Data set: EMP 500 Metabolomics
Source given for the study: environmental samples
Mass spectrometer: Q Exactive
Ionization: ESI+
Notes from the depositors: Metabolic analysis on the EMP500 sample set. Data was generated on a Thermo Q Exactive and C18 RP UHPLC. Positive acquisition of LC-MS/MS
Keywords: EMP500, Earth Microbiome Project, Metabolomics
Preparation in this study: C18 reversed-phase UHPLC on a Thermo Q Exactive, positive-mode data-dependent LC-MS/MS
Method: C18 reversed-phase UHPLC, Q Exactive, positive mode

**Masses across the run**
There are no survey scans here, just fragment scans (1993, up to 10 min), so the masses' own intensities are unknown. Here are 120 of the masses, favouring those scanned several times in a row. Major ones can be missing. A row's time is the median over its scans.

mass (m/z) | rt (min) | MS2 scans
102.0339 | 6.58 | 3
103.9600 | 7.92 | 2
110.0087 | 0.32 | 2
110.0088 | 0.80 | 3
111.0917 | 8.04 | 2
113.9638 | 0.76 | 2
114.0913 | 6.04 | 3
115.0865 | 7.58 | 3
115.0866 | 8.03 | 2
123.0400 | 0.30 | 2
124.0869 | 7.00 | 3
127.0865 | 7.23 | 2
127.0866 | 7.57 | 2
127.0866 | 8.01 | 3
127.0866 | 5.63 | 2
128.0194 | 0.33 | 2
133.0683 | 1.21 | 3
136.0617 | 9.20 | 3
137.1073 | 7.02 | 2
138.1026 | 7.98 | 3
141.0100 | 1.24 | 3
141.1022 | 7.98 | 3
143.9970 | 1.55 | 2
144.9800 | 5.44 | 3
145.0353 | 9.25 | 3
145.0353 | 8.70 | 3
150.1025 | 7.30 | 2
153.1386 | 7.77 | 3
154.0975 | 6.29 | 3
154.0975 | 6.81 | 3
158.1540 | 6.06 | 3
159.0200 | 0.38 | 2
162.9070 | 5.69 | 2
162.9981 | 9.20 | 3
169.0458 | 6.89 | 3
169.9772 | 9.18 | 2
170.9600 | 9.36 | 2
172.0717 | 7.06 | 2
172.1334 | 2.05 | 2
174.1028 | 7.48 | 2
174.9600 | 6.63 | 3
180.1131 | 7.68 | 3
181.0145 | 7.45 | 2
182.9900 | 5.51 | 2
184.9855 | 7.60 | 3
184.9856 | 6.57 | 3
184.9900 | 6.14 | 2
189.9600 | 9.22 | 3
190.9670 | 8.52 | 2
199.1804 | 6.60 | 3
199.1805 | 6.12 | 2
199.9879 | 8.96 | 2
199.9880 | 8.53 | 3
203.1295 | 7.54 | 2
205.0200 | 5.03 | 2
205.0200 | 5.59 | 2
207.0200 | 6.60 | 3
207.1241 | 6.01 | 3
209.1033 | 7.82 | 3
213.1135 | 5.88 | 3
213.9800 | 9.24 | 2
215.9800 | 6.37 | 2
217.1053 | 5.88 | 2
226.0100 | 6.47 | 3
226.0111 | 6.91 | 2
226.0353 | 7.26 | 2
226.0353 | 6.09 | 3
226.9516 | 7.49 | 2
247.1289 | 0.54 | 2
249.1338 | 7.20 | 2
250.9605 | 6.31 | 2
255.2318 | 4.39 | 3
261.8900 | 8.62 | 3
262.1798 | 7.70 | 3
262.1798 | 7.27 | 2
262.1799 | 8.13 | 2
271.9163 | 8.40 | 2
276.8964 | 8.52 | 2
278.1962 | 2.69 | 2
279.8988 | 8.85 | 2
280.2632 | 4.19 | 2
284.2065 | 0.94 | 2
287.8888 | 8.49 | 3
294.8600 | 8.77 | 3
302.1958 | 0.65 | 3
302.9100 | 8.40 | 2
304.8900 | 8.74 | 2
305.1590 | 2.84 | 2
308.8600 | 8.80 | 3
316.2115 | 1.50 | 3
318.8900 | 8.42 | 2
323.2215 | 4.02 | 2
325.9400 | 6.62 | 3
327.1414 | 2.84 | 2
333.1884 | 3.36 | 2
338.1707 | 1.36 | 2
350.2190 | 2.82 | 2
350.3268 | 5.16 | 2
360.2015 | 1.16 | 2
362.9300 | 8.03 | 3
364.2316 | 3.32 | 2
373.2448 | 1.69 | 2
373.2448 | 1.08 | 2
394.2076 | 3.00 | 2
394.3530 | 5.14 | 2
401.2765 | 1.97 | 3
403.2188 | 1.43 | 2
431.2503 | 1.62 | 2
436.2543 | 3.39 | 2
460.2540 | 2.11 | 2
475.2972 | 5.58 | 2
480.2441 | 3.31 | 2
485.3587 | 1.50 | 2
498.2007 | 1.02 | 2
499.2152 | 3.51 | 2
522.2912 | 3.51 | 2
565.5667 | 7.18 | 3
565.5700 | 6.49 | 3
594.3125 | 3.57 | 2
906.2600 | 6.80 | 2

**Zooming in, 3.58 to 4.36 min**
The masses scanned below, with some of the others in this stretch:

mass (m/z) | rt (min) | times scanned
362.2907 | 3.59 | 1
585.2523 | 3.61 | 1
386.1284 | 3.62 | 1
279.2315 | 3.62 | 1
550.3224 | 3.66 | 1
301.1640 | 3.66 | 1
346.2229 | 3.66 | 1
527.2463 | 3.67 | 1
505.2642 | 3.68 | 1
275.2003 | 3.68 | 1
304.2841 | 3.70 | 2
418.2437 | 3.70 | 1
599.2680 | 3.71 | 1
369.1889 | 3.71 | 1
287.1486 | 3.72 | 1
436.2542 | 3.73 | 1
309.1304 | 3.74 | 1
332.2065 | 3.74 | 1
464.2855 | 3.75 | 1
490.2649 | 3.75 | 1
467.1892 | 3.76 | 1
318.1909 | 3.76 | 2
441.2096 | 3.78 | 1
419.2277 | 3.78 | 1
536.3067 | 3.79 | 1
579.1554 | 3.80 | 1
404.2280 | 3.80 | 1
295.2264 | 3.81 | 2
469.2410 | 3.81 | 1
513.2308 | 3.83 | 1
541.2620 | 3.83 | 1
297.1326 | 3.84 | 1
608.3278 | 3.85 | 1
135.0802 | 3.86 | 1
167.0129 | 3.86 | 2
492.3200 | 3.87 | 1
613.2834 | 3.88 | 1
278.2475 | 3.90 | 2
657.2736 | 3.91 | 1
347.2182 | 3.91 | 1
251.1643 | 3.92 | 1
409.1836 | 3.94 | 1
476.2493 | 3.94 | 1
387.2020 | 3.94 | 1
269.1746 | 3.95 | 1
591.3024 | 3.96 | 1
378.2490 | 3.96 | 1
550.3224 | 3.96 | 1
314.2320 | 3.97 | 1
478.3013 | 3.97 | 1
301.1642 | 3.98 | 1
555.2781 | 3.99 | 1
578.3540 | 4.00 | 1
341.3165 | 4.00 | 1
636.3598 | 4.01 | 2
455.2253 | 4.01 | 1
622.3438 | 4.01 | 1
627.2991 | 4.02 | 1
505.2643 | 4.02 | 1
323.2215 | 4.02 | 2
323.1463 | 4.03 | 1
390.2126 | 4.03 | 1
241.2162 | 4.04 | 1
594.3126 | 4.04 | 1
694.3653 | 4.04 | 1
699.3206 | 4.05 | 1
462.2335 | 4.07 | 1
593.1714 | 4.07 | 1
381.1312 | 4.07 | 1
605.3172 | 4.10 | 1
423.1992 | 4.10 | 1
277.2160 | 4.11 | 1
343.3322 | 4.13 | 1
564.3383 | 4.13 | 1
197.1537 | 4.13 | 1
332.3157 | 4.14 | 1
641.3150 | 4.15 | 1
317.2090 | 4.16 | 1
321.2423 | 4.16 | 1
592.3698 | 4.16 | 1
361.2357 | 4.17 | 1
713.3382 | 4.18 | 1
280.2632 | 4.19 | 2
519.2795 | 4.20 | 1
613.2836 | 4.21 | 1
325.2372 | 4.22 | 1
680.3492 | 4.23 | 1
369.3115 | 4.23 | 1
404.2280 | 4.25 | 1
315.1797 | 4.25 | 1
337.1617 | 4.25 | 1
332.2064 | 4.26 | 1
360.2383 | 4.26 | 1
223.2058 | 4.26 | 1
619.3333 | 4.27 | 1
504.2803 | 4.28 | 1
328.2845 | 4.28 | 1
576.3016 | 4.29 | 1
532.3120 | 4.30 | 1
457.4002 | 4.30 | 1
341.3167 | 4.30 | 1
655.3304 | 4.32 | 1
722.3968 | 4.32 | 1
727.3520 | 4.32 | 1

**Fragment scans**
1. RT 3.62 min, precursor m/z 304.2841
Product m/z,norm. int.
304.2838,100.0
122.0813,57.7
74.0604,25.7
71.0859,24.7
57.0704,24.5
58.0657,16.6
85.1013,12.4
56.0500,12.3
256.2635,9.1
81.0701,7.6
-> Ion C17H38NO3+, likely [M+H]+ of C17H37NO3; structure open.
Candidates for C17H37NO3 [M+H]+, with the chance of each:
  N,N-bis(2-hydroxyethyl)tridecan-1-amine oxide, CCCCCCCCCCCCC[N+]([O-])(CCO)CCO: 0.51
  CCCCCCCCCCCC(C)[N+]([O-])(CCO)CCO (in silico): 0.03
  none of these: 0.46
Peak assignments:
  56.0500 = C3H6N+
  57.0704 = C4H9+
  58.0657 = C3H8N+
  71.0859 = C5H11+
  74.0604 = C3H8NO+
  81.0701 = C6H9+
  85.1013 = C6H13+
  122.0813 = C4H12NO3+
  256.2635 = C16H34NO+ (CH4O2 lost)
  304.2838 = C17H38NO3+ (precursor)

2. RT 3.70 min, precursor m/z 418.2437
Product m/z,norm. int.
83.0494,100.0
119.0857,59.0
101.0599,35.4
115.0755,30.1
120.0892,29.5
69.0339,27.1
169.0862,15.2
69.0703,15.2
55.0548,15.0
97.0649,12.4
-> Ion C20H36NO8+, likely [M+NH4]+ of C20H32O8; structure open.
Peak assignments:
  55.0548 = C4H7+
  69.0339 = C4H5O+
  69.0703 = C5H9+
  83.0494 = C5H7O+
  97.0649 = C6H9O+
  101.0599 = C5H9O2+
  115.0755 = C6H11O2+
  119.0857 = C9H11+
  169.0862 = C9H13O3+

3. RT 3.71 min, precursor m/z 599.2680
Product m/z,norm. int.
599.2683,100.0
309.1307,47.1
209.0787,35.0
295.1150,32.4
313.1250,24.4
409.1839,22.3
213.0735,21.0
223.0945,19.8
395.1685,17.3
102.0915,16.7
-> Ion C27H44NaO13+, likely [M+Na]+ of C27H44O13; structure open.
Peak assignments:
  209.0787 = C9H14NaO4+
  213.0735 = C8H14NaO5+
  223.0945 = C10H16NaO4+
  295.1150 = C13H20NaO6+
  309.1307 = C14H22NaO6+
  313.1250 = C13H22NaO7+
  409.1839 = C19H30NaO8+
  599.2683 = C27H44NaO13+ (precursor)

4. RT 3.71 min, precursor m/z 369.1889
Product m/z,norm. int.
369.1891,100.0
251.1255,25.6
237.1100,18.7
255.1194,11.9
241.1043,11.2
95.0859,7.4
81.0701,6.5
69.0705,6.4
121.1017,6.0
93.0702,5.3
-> Ion C17H30NaO7+, likely [M+Na]+ of C17H30O7; structure open. A better scan would help confirm this.
Peak assignments:
  69.0705 = C5H9+
  81.0701 = C6H9+
  93.0702 = C7H9+
  95.0859 = C7H11+
  121.1017 = C9H13+
  237.1100 = C11H18NaO4+
  241.1043 = C10H18NaO5+
  251.1255 = C12H20NaO4+
  255.1194 = C11H20NaO5+
  369.1891 = C17H30NaO7+ (precursor)

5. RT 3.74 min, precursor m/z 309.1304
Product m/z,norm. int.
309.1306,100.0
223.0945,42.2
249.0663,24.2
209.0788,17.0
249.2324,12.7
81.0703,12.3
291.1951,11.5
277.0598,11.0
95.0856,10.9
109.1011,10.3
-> Best ion formula, uncertain: C14H22NaO6+.
Peak assignments:
  81.0703 = C6H9+
  95.0856 = C7H11+
  109.1011 = C8H13+
  209.0788 = C9H14NaO4+
  223.0945 = C10H16NaO4+ (C4H6O2 lost)
  309.1306 = C14H22NaO6+ (precursor)

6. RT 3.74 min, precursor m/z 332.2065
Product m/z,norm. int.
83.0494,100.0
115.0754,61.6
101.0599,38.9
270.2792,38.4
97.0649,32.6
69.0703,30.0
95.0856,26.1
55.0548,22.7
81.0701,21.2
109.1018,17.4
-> Tentative formulas, best first: C16H30NO6+, score 0.82. If C16H30NO6+: fragments: 115.0754 C6H11O2+, 109.1018 C8H13+, 101.0599 C5H9O2+, 97.0649 C6H9O+, 95.0856 C7H11+, 83.0494 C5H7O+, 81.0701 C6H9+, 69.0703 C5H9+, 55.0548 C4H7+. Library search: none.

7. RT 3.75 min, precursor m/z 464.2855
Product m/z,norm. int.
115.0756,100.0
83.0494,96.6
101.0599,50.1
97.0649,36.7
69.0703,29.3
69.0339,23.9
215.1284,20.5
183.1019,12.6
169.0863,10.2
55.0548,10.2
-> Tentatively CCCCC(O)CC(=O)OC(CCC)CC(=O)OC(CC)CC(=O)OC(C)CC(=O)O or a related isomer (C22H38O9, [M+NH4]+).
Peak assignments:
  55.0548 = C4H7+
  69.0339 = C4H5O+
  69.0703 = C5H9+
  83.0494 = C5H7O+
  97.0649 = C6H9O+
  101.0599 = C5H9O2+
  115.0756 = C6H11O2+
  169.0863 = C9H13O3+
  183.1019 = C10H15O3+
  215.1284 = C11H19O4+

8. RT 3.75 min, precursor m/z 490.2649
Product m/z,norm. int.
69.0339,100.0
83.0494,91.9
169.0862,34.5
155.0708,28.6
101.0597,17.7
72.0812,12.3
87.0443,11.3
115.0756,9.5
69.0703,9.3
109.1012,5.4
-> Ion C23H40NO10+, likely [M+NH4]+ of C23H36O10; structure open.
Peak assignments:
  69.0339 = C4H5O+
  69.0703 = C5H9+
  83.0494 = C5H7O+
  87.0443 = C4H7O2+
  101.0597 = C5H9O2+
  109.1012 = C8H13+
  115.0756 = C6H11O2+
  155.0708 = C8H11O3+
  169.0862 = C9H13O3+

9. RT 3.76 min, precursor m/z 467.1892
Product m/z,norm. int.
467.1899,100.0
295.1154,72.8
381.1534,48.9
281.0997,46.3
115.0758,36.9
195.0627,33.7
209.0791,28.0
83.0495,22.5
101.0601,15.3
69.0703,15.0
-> Ion C21H32NaO10+, likely [M+Na]+ of C21H32O10; structure open.
Candidates for C21H32O10 [M+Na]+, with the chance of each:
  CC1CCC(=O)OC(C)CC(=O)OC(C)CC(=O)OC(C)CC(=O)OC(C)CC(=O)O1 (in silico): 0.19
  none of these: 0.81
Peak assignments:
  69.0703 = C5H9+
  83.0495 = C5H7O+
  101.0601 = C5H9O2+
  115.0758 = C6H11O2+
  195.0627 = C8H12NaO4+
  209.0791 = C9H14NaO4+
  281.0997 = C12H18NaO6+
  295.1154 = C13H20NaO6+
  467.1899 = C21H32NaO10+ (precursor)

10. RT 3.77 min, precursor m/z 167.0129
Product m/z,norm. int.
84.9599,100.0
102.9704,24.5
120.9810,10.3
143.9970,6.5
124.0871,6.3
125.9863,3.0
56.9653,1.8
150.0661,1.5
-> Reads as inorganic or metal-containing ion.

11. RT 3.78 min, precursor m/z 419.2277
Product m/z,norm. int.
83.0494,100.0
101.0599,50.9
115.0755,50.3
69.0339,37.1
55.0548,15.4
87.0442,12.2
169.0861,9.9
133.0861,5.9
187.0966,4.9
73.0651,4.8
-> Ion C20H35O9+, likely [M+H]+ of C20H34O9; structure open.
Peak assignments:
  55.0548 = C4H7+
  69.0339 = C4H5O+
  73.0651 = C4H9O+
  83.0494 = C5H7O+
  87.0442 = C4H7O2+
  101.0599 = C5H9O2+
  115.0755 = C6H11O2+
  133.0861 = C6H13O3+
  169.0861 = C9H13O3+
  187.0966 = C9H15O4+

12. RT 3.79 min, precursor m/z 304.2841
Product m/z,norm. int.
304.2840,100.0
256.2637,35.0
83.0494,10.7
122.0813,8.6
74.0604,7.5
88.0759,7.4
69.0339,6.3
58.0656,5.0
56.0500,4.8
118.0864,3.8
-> Tentatively N,N-bis(2-hydroxyethyl)tridecan-1-amine oxide, CCCCCCCCCCCCC[N+]([O-])(CCO)CCO or a related isomer (C17H37NO3, [M+H]+). Class: Organonitrogen compounds.
Peak assignments:
  56.0500 = C3H6N+
  58.0656 = C3H8N+
  69.0339 = C4H5O+
  74.0604 = C3H8NO+
  83.0494 = C5H7O+
  88.0759 = C4H10NO+
  118.0864 = C5H12NO2+
  122.0813 = C4H12NO3+
  256.2637 = C16H34NO+ (CH4O2 lost)
  304.2840 = C17H38NO3+ (precursor)

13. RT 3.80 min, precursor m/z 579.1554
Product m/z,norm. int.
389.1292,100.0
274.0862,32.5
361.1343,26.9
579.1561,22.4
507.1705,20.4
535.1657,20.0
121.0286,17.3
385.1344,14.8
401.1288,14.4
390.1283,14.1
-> Best ion formula, uncertain: C36H23N2O6+.
Peak assignments:
  121.0286 = C7H5O2+
  274.0862 = C18H12NO2+
  361.1343 = C25H17N2O+
  385.1344 = C27H17N2O+
  389.1292 = C26H17N2O2+
  390.1283 = C30H16N+
  401.1288 = C27H17N2O2+
  507.1705 = C34H23N2O3+ (C2O3 lost)
  535.1657 = C35H23N2O4+ (CO2 lost)
  579.1561 = C36H23N2O6+ (precursor)

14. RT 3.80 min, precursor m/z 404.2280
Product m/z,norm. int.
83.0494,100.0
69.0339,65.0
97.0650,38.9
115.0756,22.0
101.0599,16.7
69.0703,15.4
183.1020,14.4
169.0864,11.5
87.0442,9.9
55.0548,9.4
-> Ion C19H34NO8+, likely [M+NH4]+ of C19H30O8; structure open.
Peak assignments:
  55.0548 = C4H7+
  69.0339 = C4H5O+
  69.0703 = C5H9+
  83.0494 = C5H7O+
  87.0442 = C4H7O2+
  97.0650 = C6H9O+
  101.0599 = C5H9O2+
  115.0756 = C6H11O2+
  169.0864 = C9H13O3+
  183.1020 = C10H15O3+

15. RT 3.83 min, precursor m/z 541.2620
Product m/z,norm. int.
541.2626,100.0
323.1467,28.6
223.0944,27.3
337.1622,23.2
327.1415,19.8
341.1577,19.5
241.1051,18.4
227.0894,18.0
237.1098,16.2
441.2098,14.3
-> Ion C25H42NaO11+, likely [M+Na]+ of C25H42O11; structure open.
Peak assignments:
  223.0944 = C10H16NaO4+
  227.0894 = C9H16NaO5+
  237.1098 = C11H18NaO4+
  241.1051 = C10H18NaO5+
  323.1467 = C15H24NaO6+
  327.1415 = C14H24NaO7+
  337.1622 = C16H26NaO6+
  341.1577 = C15H26NaO7+
  441.2098 = C20H34NaO9+
  541.2626 = C25H42NaO11+ (precursor)

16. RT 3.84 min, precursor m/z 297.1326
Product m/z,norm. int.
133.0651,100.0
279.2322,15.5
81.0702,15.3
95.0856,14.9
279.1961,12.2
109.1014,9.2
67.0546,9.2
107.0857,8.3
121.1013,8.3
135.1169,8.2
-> Ion C15H21O6+, likely [M+H]+ of C15H20O6; structure open.
Peak assignments:
  67.0546 = C5H7+
  81.0702 = C6H9+
  95.0856 = C7H11+
  107.0857 = C8H11+
  109.1014 = C8H13+
  121.1013 = C9H13+
  133.0651 = C9H9O+
  135.1169 = C10H15+

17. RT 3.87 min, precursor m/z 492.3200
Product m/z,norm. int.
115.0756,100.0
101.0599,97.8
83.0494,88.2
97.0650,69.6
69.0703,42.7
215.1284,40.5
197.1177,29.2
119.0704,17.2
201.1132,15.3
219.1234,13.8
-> Fragments with one fitting formula: 119.0704 C5H11O3+, 115.0756 C6H11O2+, 101.0599 C5H9O2+, 97.0650 C6H9O+, 83.0494 C5H7O+, 69.0703 C5H9+. No confident formula. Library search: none.

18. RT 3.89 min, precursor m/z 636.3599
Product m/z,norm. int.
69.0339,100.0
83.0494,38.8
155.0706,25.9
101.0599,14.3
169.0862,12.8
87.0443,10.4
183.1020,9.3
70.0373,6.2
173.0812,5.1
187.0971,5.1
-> Ion C30H54NO13+, likely [M+NH4]+ of C30H50O13; structure open. A better scan would help confirm this.
Peak assignments:
  69.0339 = C4H5O+
  83.0494 = C5H7O+
  87.0443 = C4H7O2+
  101.0599 = C5H9O2+
  155.0706 = C8H11O3+
  169.0862 = C9H13O3+
  173.0812 = C8H13O4+
  183.1020 = C10H15O3+
  187.0971 = C9H15O4+

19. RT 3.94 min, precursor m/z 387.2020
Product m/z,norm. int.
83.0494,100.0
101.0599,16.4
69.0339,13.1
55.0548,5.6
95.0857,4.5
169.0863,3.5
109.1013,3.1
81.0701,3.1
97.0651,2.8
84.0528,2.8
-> Tentative formulas, best first: C19H31O8+, score 0.82; C20H27N4O4+, score 0.09. If C19H31O8+: peaks explained: 101.0599 C5H9O2+, 95.0857 C7H11+, 83.0494 C5H7O+, 69.0339 C4H5O+, 55.0548 C4H7+. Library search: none.

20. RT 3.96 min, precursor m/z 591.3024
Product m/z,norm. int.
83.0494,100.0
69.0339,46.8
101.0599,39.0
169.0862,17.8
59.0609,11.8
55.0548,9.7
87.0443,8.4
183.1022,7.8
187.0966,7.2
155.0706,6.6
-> Fragments with one fitting formula: 155.0706 C8H11O3+, 101.0599 C5H9O2+, 87.0443 C4H7O2+, 83.0494 C5H7O+, 69.0339 C4H5O+, 59.0609 C2H7N2+, 55.0548 C4H7+. No confident formula. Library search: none.

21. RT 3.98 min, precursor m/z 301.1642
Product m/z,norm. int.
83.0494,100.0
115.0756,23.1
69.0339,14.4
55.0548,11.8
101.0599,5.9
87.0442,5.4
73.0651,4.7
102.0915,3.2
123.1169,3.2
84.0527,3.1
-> Best ion formula, uncertain: C15H25O6+.
Candidates for C15H24O6 [M+H]+, with the chance of each:
  4,8,12-triethyl-1,5,9-trioxacyclododecane-2,6,10-trione, CCC1CC(=O)OC(CC)CC(=O)OC(CC)CC(=O)O1: 0.09
  1,7,13-trioxacyclooctadecane-2,8,14-trione, O=C1CCCCOC(=O)CCCCOC(=O)CCCCO1: 0.04
  none of these: 0.87
Peak assignments:
  55.0548 = C4H7+
  69.0339 = C4H5O+
  73.0651 = C4H9O+
  83.0494 = C5H7O+
  87.0442 = C4H7O2+
  101.0599 = C5H9O2+
  115.0756 = C6H11O2+

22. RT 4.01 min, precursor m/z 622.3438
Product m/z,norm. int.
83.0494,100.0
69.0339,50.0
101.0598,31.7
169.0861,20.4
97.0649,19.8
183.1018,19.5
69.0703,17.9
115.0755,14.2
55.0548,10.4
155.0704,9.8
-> Ion C29H52NO13+, likely [M+NH4]+ of C29H48O13; structure open. Class: Carboxylic acids and derivatives.
Peak assignments:
  55.0548 = C4H7+
  69.0339 = C4H5O+
  69.0703 = C5H9+
  83.0494 = C5H7O+
  97.0649 = C6H9O+
  101.0598 = C5H9O2+
  115.0755 = C6H11O2+
  155.0704 = C8H11O3+
  169.0861 = C9H13O3+
  183.1018 = C10H15O3+

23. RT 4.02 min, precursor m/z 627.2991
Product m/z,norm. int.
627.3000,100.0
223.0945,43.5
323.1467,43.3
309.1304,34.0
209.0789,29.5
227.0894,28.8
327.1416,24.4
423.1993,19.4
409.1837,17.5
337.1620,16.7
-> Elutes with scan 22, and the two masses fit one molecule, C29H48O13, as [M+NH4]+ there and [M+Na]+ here. That would make the ion C29H48NaO13+.
Peak assignments:
  209.0789 = C9H14NaO4+
  223.0945 = C10H16NaO4+
  227.0894 = C9H16NaO5+
  309.1304 = C14H22NaO6+
  323.1467 = C15H24NaO6+
  327.1416 = C14H24NaO7+
  337.1620 = C16H26NaO6+
  409.1837 = C19H30NaO8+
  423.1993 = C20H32NaO8+
  627.3000 = C29H48NaO13+ (precursor)

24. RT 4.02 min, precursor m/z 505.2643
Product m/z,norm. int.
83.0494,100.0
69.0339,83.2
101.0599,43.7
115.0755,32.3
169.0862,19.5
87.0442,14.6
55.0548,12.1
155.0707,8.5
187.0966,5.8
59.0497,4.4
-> The ion is C24H41O11+. Class: Carboxylic acids and derivatives.
Peak assignments:
  55.0548 = C4H7+
  59.0497 = C3H7O+
  69.0339 = C4H5O+
  83.0494 = C5H7O+
  87.0442 = C4H7O2+
  101.0599 = C5H9O2+
  115.0755 = C6H11O2+
  155.0707 = C8H11O3+
  169.0862 = C9H13O3+
  187.0966 = C9H15O4+

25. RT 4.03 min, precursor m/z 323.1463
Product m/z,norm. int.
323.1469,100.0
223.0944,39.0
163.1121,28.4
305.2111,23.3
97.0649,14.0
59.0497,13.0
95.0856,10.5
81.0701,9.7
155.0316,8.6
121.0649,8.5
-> Best ion formula, uncertain: C15H24NaO6+.
Peak assignments:
  59.0497 = C3H7O+
  81.0701 = C6H9+
  95.0856 = C7H11+
  97.0649 = C6H9O+
  121.0649 = C8H9O+
  155.0316 = C5H8NaO4+
  163.1121 = C11H15O+
  223.0944 = C10H16NaO4+
  323.1469 = C15H24NaO6+ (precursor)

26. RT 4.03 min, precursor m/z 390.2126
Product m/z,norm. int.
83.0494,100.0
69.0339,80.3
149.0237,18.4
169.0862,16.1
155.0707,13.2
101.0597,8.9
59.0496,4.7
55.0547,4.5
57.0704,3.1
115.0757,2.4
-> Best ion formula, uncertain: C18H32NO8+.
Peak assignments:
  55.0547 = C4H7+
  59.0496 = C3H7O+
  69.0339 = C4H5O+
  83.0494 = C5H7O+
  101.0597 = C5H9O2+
  149.0237 = C8H5O3+
  155.0707 = C8H11O3+
  169.0862 = C9H13O3+

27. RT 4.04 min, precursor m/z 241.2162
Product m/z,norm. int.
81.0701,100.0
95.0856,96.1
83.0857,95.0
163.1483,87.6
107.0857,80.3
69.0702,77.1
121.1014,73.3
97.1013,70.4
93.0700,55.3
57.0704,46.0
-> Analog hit: 16-hydroxypalmitic acid | O=C(O)CCCCCCCCCCCCCCCO | [M+H-H2O]+ | delta -14.0157 | -CH2. 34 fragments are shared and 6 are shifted. That gives C15H29O2+.
Peak assignments:
  57.0704 = C4H9+
  69.0702 = C5H9+
  81.0701 = C6H9+
  83.0857 = C6H11+
  93.0700 = C7H9+
  95.0856 = C7H11+
  97.1013 = C7H13+
  107.0857 = C8H11+
  121.1014 = C9H13+
  163.1483 = C12H19+

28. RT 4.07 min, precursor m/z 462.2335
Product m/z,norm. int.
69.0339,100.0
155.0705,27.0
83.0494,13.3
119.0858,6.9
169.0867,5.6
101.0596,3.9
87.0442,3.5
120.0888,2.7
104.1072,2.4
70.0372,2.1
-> Tentative formulas, best first: C21H36NO10+, score 0.88. Top candidate: [M+NH4]+ of C21H32O10. If C21H36NO10+: assigned ions: 169.0867 C9H13O3+, 155.0705 C8H11O3+, 119.0858 C9H11+, 83.0494 C5H7O+, 69.0339 C4H5O+. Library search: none.

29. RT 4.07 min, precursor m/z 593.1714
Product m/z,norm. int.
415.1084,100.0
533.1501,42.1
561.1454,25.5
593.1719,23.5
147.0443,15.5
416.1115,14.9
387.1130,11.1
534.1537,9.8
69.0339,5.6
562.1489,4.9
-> Best ion formula, uncertain: C37H25N2O6+.
Peak assignments:
  69.0339 = C4H5O+
  147.0443 = C9H7O2+
  387.1130 = C26H15N2O2+
  415.1084 = C27H15N2O3+
  533.1501 = C35H21N2O4+ (C2H4O2 lost)
  561.1454 = C36H21N2O5+ (CH4O lost)
  593.1719 = C37H25N2O6+ (precursor)

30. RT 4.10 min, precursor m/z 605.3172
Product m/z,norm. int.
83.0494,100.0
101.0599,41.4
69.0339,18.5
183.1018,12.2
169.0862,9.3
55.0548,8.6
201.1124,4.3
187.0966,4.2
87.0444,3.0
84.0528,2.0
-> Tentative formulas, best first: C29H49O13+, score 0.72. Top candidate: [M+H]+ of C29H48O13. If C29H49O13+: fragments: 201.1124 C10H17O4+, 187.0966 C9H15O4+, 183.1018 C10H15O3+, 169.0862 C9H13O3+, 101.0599 C5H9O2+, 83.0494 C5H7O+, 69.0339 C4H5O+, 55.0548 C4H7+. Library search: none.

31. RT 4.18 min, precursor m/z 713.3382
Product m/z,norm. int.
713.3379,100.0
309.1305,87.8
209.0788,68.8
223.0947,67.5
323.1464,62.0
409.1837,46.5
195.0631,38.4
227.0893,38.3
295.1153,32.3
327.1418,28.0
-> Ion C33H54NaO15+, likely [M+Na]+ of C33H54O15; structure open. This ion alone may not settle the call.
Peak assignments:
  195.0631 = C8H12NaO4+
  209.0788 = C9H14NaO4+
  223.0947 = C10H16NaO4+
  227.0893 = C9H16NaO5+
  295.1153 = C13H20NaO6+
  309.1305 = C14H22NaO6+
  323.1464 = C15H24NaO6+
  327.1418 = C14H24NaO7+
  409.1837 = C19H30NaO8+
  713.3379 = C33H54NaO15+ (precursor)

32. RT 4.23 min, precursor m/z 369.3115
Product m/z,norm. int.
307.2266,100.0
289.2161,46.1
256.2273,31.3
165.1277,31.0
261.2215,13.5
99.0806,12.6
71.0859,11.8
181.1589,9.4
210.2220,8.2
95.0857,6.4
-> Fragments with one fitting formula: 95.0857 C7H11+, 71.0859 C5H11+. Tentative formulas, best first: C21H41N2O3+, score 0.13. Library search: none.

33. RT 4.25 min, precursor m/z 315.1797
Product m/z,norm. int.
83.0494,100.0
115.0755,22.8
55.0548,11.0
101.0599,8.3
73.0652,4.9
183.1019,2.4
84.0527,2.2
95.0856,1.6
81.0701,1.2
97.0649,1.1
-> Ion C16H27O6+, likely [M+H]+ of C16H26O6; structure open. This ion alone may not settle the call.
Peak assignments:
  55.0548 = C4H7+
  73.0652 = C4H9O+
  83.0494 = C5H7O+
  101.0599 = C5H9O2+
  115.0755 = C6H11O2+

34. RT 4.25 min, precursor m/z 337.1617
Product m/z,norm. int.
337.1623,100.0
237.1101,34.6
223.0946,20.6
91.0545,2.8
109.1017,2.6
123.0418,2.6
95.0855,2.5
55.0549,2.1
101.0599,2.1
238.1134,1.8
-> Elutes with scan 33, and together they fit one molecule, C16H26O6, as [M+H]+ there and [M+Na]+ here. That would make the ion C16H26NaO6+.
Candidates for C16H26O6 [M+Na]+, with the chance of each:
  CC(C)CC1OC(=O)C(C(C)C)OC(=O)C(C(C)C)OC1=O (in silico): 0.16
  none of these: 0.84
Peak assignments:
  55.0549 = C4H7+
  91.0545 = C7H7+
  95.0855 = C7H11+
  101.0599 = C5H9O2+
  109.1017 = C8H13+
  123.0418 = C5H8NaO2+
  223.0946 = C10H16NaO4+
  237.1101 = C11H18NaO4+
  337.1623 = C16H26NaO6+ (precursor)

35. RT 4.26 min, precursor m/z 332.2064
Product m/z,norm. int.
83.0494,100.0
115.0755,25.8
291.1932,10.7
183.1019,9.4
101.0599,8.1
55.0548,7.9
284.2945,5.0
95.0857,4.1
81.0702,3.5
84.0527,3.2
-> Appears at about the same time as scan 33, and together they fit one molecule, C16H26O6, as [M+H]+ there and [M+NH4]+ here. The ion is then C16H30NO6+.
Peak assignments:
  55.0548 = C4H7+
  83.0494 = C5H7O+
  95.0857 = C7H11+
  101.0599 = C5H9O2+
  115.0755 = C6H11O2+
  183.1019 = C10H15O3+

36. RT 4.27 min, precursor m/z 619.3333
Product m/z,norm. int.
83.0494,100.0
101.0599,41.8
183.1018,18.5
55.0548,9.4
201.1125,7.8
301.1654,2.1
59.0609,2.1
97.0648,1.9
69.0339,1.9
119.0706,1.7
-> Best ion formula, uncertain: C30H51O13+.
Peak assignments:
  55.0548 = C4H7+
  83.0494 = C5H7O+
  101.0599 = C5H9O2+
  183.1018 = C10H15O3+
  201.1125 = C10H17O4+

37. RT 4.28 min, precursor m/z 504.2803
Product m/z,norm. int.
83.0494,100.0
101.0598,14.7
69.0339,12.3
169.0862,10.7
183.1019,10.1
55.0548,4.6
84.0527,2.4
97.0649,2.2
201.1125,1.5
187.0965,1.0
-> Ion C24H42NO10+, likely [M+NH4]+ of C24H38O10; structure open.
Peak assignments:
  55.0548 = C4H7+
  69.0339 = C4H5O+
  83.0494 = C5H7O+
  101.0598 = C5H9O2+
  169.0862 = C9H13O3+
  183.1019 = C10H15O3+

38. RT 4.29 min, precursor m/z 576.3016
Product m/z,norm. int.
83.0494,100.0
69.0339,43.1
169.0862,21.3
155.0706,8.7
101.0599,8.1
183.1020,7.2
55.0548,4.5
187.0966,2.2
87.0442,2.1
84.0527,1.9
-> Best ion formula, uncertain: C27H46NO12+.
Peak assignments:
  55.0548 = C4H7+
  69.0339 = C4H5O+
  83.0494 = C5H7O+
  101.0599 = C5H9O2+
  155.0706 = C8H11O3+
  169.0862 = C9H13O3+
  183.1020 = C10H15O3+

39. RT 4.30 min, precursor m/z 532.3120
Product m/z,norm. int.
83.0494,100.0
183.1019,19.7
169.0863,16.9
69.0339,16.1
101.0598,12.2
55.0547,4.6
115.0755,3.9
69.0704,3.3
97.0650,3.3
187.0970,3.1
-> Ion C26H46NO10+, likely [M+NH4]+ of C26H42O10; structure open.
Peak assignments:
  55.0547 = C4H7+
  69.0339 = C4H5O+
  83.0494 = C5H7O+
  101.0598 = C5H9O2+
  169.0863 = C9H13O3+
  183.1019 = C10H15O3+

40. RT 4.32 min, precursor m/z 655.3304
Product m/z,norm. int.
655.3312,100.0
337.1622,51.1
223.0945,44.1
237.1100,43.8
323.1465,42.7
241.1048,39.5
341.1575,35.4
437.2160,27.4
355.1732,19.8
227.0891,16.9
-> Tentatively COC(=O)C(OC(=O)C(OC(=O)C(OC(=O)C(OC(=O)C(OC(=O)C(O)C(C)C)C(C)C)C(C)C)C(C)C)C(C)C)C(C)C (C31H52O13, [M+Na]+).
Candidates for C31H52O13 [M+Na]+, with the chance of each:
  COC(=O)C(OC(=O)C(OC(=O)C(OC(=O)C(OC(=O)C(OC(=O)C(O)C(C)C)C(C)C)C(C)C)C(C)C)C(C)C)C(C)C: 0.61
  none of these: 0.39
Peak assignments:
  223.0945 = C10H16NaO4+
  227.0891 = C9H16NaO5+
  237.1100 = C11H18NaO4+
  241.1048 = C10H18NaO5+
  323.1465 = C15H24NaO6+
  337.1622 = C16H26NaO6+
  341.1575 = C15H26NaO7+
  355.1732 = C16H28NaO7+
  655.3312 = C31H52NaO13+ (precursor)

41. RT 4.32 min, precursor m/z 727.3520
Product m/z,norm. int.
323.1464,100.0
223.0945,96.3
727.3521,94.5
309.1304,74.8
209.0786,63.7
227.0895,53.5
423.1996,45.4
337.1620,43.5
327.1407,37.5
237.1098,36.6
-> Ion C34H56NaO15+, likely [M+Na]+ of C34H56O15; structure open. A better scan would help confirm this.
Peak assignments:
  209.0786 = C9H14NaO4+
  223.0945 = C10H16NaO4+
  227.0895 = C9H16NaO5+
  237.1098 = C11H18NaO4+
  309.1304 = C14H22NaO6+
  323.1464 = C15H24NaO6+
  327.1407 = C14H24NaO7+
  337.1620 = C16H26NaO6+
  727.3521 = C34H56NaO15+ (precursor)

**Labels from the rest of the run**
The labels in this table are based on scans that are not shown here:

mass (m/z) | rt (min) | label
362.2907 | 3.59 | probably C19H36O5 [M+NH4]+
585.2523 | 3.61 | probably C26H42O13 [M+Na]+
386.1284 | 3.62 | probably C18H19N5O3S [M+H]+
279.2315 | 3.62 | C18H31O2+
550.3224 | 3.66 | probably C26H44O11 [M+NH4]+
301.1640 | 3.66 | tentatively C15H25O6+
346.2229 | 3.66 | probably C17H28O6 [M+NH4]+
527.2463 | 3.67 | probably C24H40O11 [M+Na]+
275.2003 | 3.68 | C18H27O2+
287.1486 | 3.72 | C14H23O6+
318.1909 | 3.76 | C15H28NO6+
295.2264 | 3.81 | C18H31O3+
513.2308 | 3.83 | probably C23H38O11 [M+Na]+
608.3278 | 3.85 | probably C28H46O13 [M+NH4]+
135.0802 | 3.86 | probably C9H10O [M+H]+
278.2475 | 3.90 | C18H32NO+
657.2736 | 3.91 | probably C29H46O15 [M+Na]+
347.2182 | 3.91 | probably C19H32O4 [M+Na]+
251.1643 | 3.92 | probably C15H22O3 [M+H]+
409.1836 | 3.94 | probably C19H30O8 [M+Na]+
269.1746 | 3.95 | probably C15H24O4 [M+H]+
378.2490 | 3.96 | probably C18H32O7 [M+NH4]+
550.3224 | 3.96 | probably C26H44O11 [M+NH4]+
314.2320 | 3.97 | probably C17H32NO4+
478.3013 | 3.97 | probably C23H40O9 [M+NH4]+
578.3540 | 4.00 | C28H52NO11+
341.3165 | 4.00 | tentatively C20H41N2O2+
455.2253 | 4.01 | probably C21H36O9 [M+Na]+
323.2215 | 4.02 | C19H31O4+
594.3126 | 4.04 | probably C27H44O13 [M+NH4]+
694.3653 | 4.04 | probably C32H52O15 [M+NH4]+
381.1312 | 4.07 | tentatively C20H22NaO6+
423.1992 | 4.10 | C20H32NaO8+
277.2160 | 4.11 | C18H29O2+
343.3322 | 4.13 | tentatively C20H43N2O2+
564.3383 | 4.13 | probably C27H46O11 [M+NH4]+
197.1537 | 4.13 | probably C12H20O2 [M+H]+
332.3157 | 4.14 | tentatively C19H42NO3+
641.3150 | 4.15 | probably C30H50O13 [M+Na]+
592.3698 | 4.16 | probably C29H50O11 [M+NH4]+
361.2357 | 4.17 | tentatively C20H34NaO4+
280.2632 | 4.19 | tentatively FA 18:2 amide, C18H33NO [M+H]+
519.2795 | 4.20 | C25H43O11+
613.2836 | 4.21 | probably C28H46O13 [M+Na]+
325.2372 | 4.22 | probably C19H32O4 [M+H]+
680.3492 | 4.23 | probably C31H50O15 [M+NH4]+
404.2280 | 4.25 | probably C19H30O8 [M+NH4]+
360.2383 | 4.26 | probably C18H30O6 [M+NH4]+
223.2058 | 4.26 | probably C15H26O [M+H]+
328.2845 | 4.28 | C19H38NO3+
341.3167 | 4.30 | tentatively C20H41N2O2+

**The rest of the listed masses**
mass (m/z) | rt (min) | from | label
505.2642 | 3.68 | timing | probably [M+H]+ of the molecule that gives 527.2463 (C24H40O11)
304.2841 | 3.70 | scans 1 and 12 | tentatively N,N-bis(2-hydroxyethyl)tridecan-1-amine oxide or an isomer, C17H37NO3 [M+H]+, usually a lab contaminant
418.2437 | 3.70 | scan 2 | probably C20H32O8 [M+NH4]+
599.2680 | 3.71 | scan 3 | probably C27H44O13 [M+Na]+
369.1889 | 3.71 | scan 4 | probably C17H30O7 [M+Na]+
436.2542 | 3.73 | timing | probably [M+NH4]+ of the molecule that gives 419.2277 (C20H34O9)
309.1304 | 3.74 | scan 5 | tentatively C14H22NaO6+
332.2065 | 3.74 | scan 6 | no label
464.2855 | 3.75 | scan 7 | tentatively CCCCC(O)CC(=O)OC(CCC)CC(=O)OC(CC)CC(=O)OC(C)CC(=O)O or an isomer, C22H38O9 [M+NH4]+
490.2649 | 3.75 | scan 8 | probably C23H36O10 [M+NH4]+
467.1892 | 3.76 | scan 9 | probably C21H32O10 [M+Na]+
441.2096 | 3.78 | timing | probably [M+Na]+ of the molecule that gives 419.2277 (C20H34O9)
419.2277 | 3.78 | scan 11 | probably C20H34O9 [M+H]+
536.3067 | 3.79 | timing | probably [M+NH4]+ of the molecule that gives 541.2620 (C25H42O11)
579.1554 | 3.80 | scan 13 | tentatively C36H23N2O6+
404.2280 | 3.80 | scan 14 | probably C19H30O8 [M+NH4]+
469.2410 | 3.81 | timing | probably [M+Na]+ of the molecule that gives 464.2855 (C22H38O9)
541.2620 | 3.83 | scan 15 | probably C25H42O11 [M+Na]+
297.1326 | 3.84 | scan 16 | probably C15H20O6 [M+H]+
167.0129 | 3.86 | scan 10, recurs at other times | probably an inorganic or metal-containing ion (perhaps background, or a peak's tail)
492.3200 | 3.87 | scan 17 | no label
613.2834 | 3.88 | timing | probably [M+Na]+ of the molecule that gives 608.3278 (C28H46O13)
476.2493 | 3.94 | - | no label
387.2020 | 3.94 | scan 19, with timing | probably [M+H]+ of the molecule that gives 409.1836 (C19H30O8)
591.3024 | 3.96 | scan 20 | no label
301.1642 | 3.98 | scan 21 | tentatively C15H25O6+
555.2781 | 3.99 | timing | probably [M+Na]+ of the molecule that gives 550.3224 (C26H44O11)
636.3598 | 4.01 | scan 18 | probably C30H50O13 [M+NH4]+
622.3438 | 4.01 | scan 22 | probably C29H48O13 [M+NH4]+
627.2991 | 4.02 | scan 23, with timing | probably [M+Na]+ of the molecule that gives 622.3438 (C29H48O13)
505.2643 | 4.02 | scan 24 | C24H41O11+
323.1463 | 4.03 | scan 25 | tentatively C15H24NaO6+
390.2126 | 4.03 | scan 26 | tentatively C18H32NO8+
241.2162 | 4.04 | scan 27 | C15H29O2+
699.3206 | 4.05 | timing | probably [M+Na]+ of the molecule that gives 694.3653 (C32H52O15)
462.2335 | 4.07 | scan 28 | no label
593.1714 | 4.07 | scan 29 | tentatively C37H25N2O6+
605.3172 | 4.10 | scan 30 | no label
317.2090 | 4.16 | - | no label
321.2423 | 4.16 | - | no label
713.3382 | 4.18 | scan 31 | probably C33H54O15 [M+Na]+
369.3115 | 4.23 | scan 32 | no label
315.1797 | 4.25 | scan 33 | probably C16H26O6 [M+H]+
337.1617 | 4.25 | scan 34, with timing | probably [M+Na]+ of the molecule that gives 315.1797 (C16H26O6)
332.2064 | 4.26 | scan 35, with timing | probably [M+NH4]+ of the molecule that gives 315.1797 (C16H26O6)
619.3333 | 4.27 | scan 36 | tentatively C30H51O13+
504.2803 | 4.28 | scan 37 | probably C24H38O10 [M+NH4]+
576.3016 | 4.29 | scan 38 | tentatively C27H46NO12+
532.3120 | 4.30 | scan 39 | probably C26H42O10 [M+NH4]+
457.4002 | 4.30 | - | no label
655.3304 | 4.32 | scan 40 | tentatively COC(=O)C(OC(=O)C(OC(=O)C(OC(=O)C(OC(=O)C(OC(=O)C(O)C(C)C)C(C)C)C(C)C)C(C)C)C(C)C)C(C)C, C31H52O13 [M+Na]+
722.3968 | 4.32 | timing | probably [M+NH4]+ of the molecule that gives 727.3520 (C34H56O15)
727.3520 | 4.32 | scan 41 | probably C34H56O15 [M+Na]+

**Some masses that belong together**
- At 3.67 min, 2 masses probably come from one molecule, C24H40O11: 527.2463 [M+Na]+ and 505.2642 [M+H]+.
- At 3.75 min, 2 masses probably come from one molecule, tentatively CCCCC(O)CC(=O)OC(CCC)CC(=O)OC(CC)CC(=O)OC(C)CC(=O)O or an isomer (C22H38O9): 464.2855 [M+NH4]+ and 469.2410 [M+Na]+.
- At 3.78 min, 3 masses probably come from one molecule, C20H34O9: 419.2277 [M+H]+, 441.2096 [M+Na]+ and 436.2542 [M+NH4]+.
- At 3.83 min, 2 masses probably come from one molecule, C25H42O11: 541.2620 [M+Na]+ and 536.3067 [M+NH4]+.
- At 3.85 min, 2 masses probably come from one molecule, C28H46O13: 608.3278 [M+NH4]+ and 613.2834 [M+Na]+.
- At 3.94 min, 2 masses probably come from one molecule, C19H30O8: 409.1836 [M+Na]+ and 387.2020 [M+H]+.
- At 3.96 min, 2 masses probably come from one molecule, C26H44O11: 550.3224 [M+NH4]+ and 555.2781 [M+Na]+.
- At 4.01 min, 2 masses probably come from one molecule, C29H48O13: 622.3438 [M+NH4]+ and 627.2991 [M+Na]+.
- At 4.04 min, 2 masses probably come from one molecule, C32H52O15: 694.3653 [M+NH4]+ and 699.3206 [M+Na]+.
- At 4.25 min, 3 masses probably come from one molecule, C16H26O6: 315.1797 [M+H]+, 337.1617 [M+Na]+ and 332.2064 [M+NH4]+.
- At 4.32 min, 2 masses probably come from one molecule, C34H56O15: 727.3520 [M+Na]+ and 722.3968 [M+NH4]+.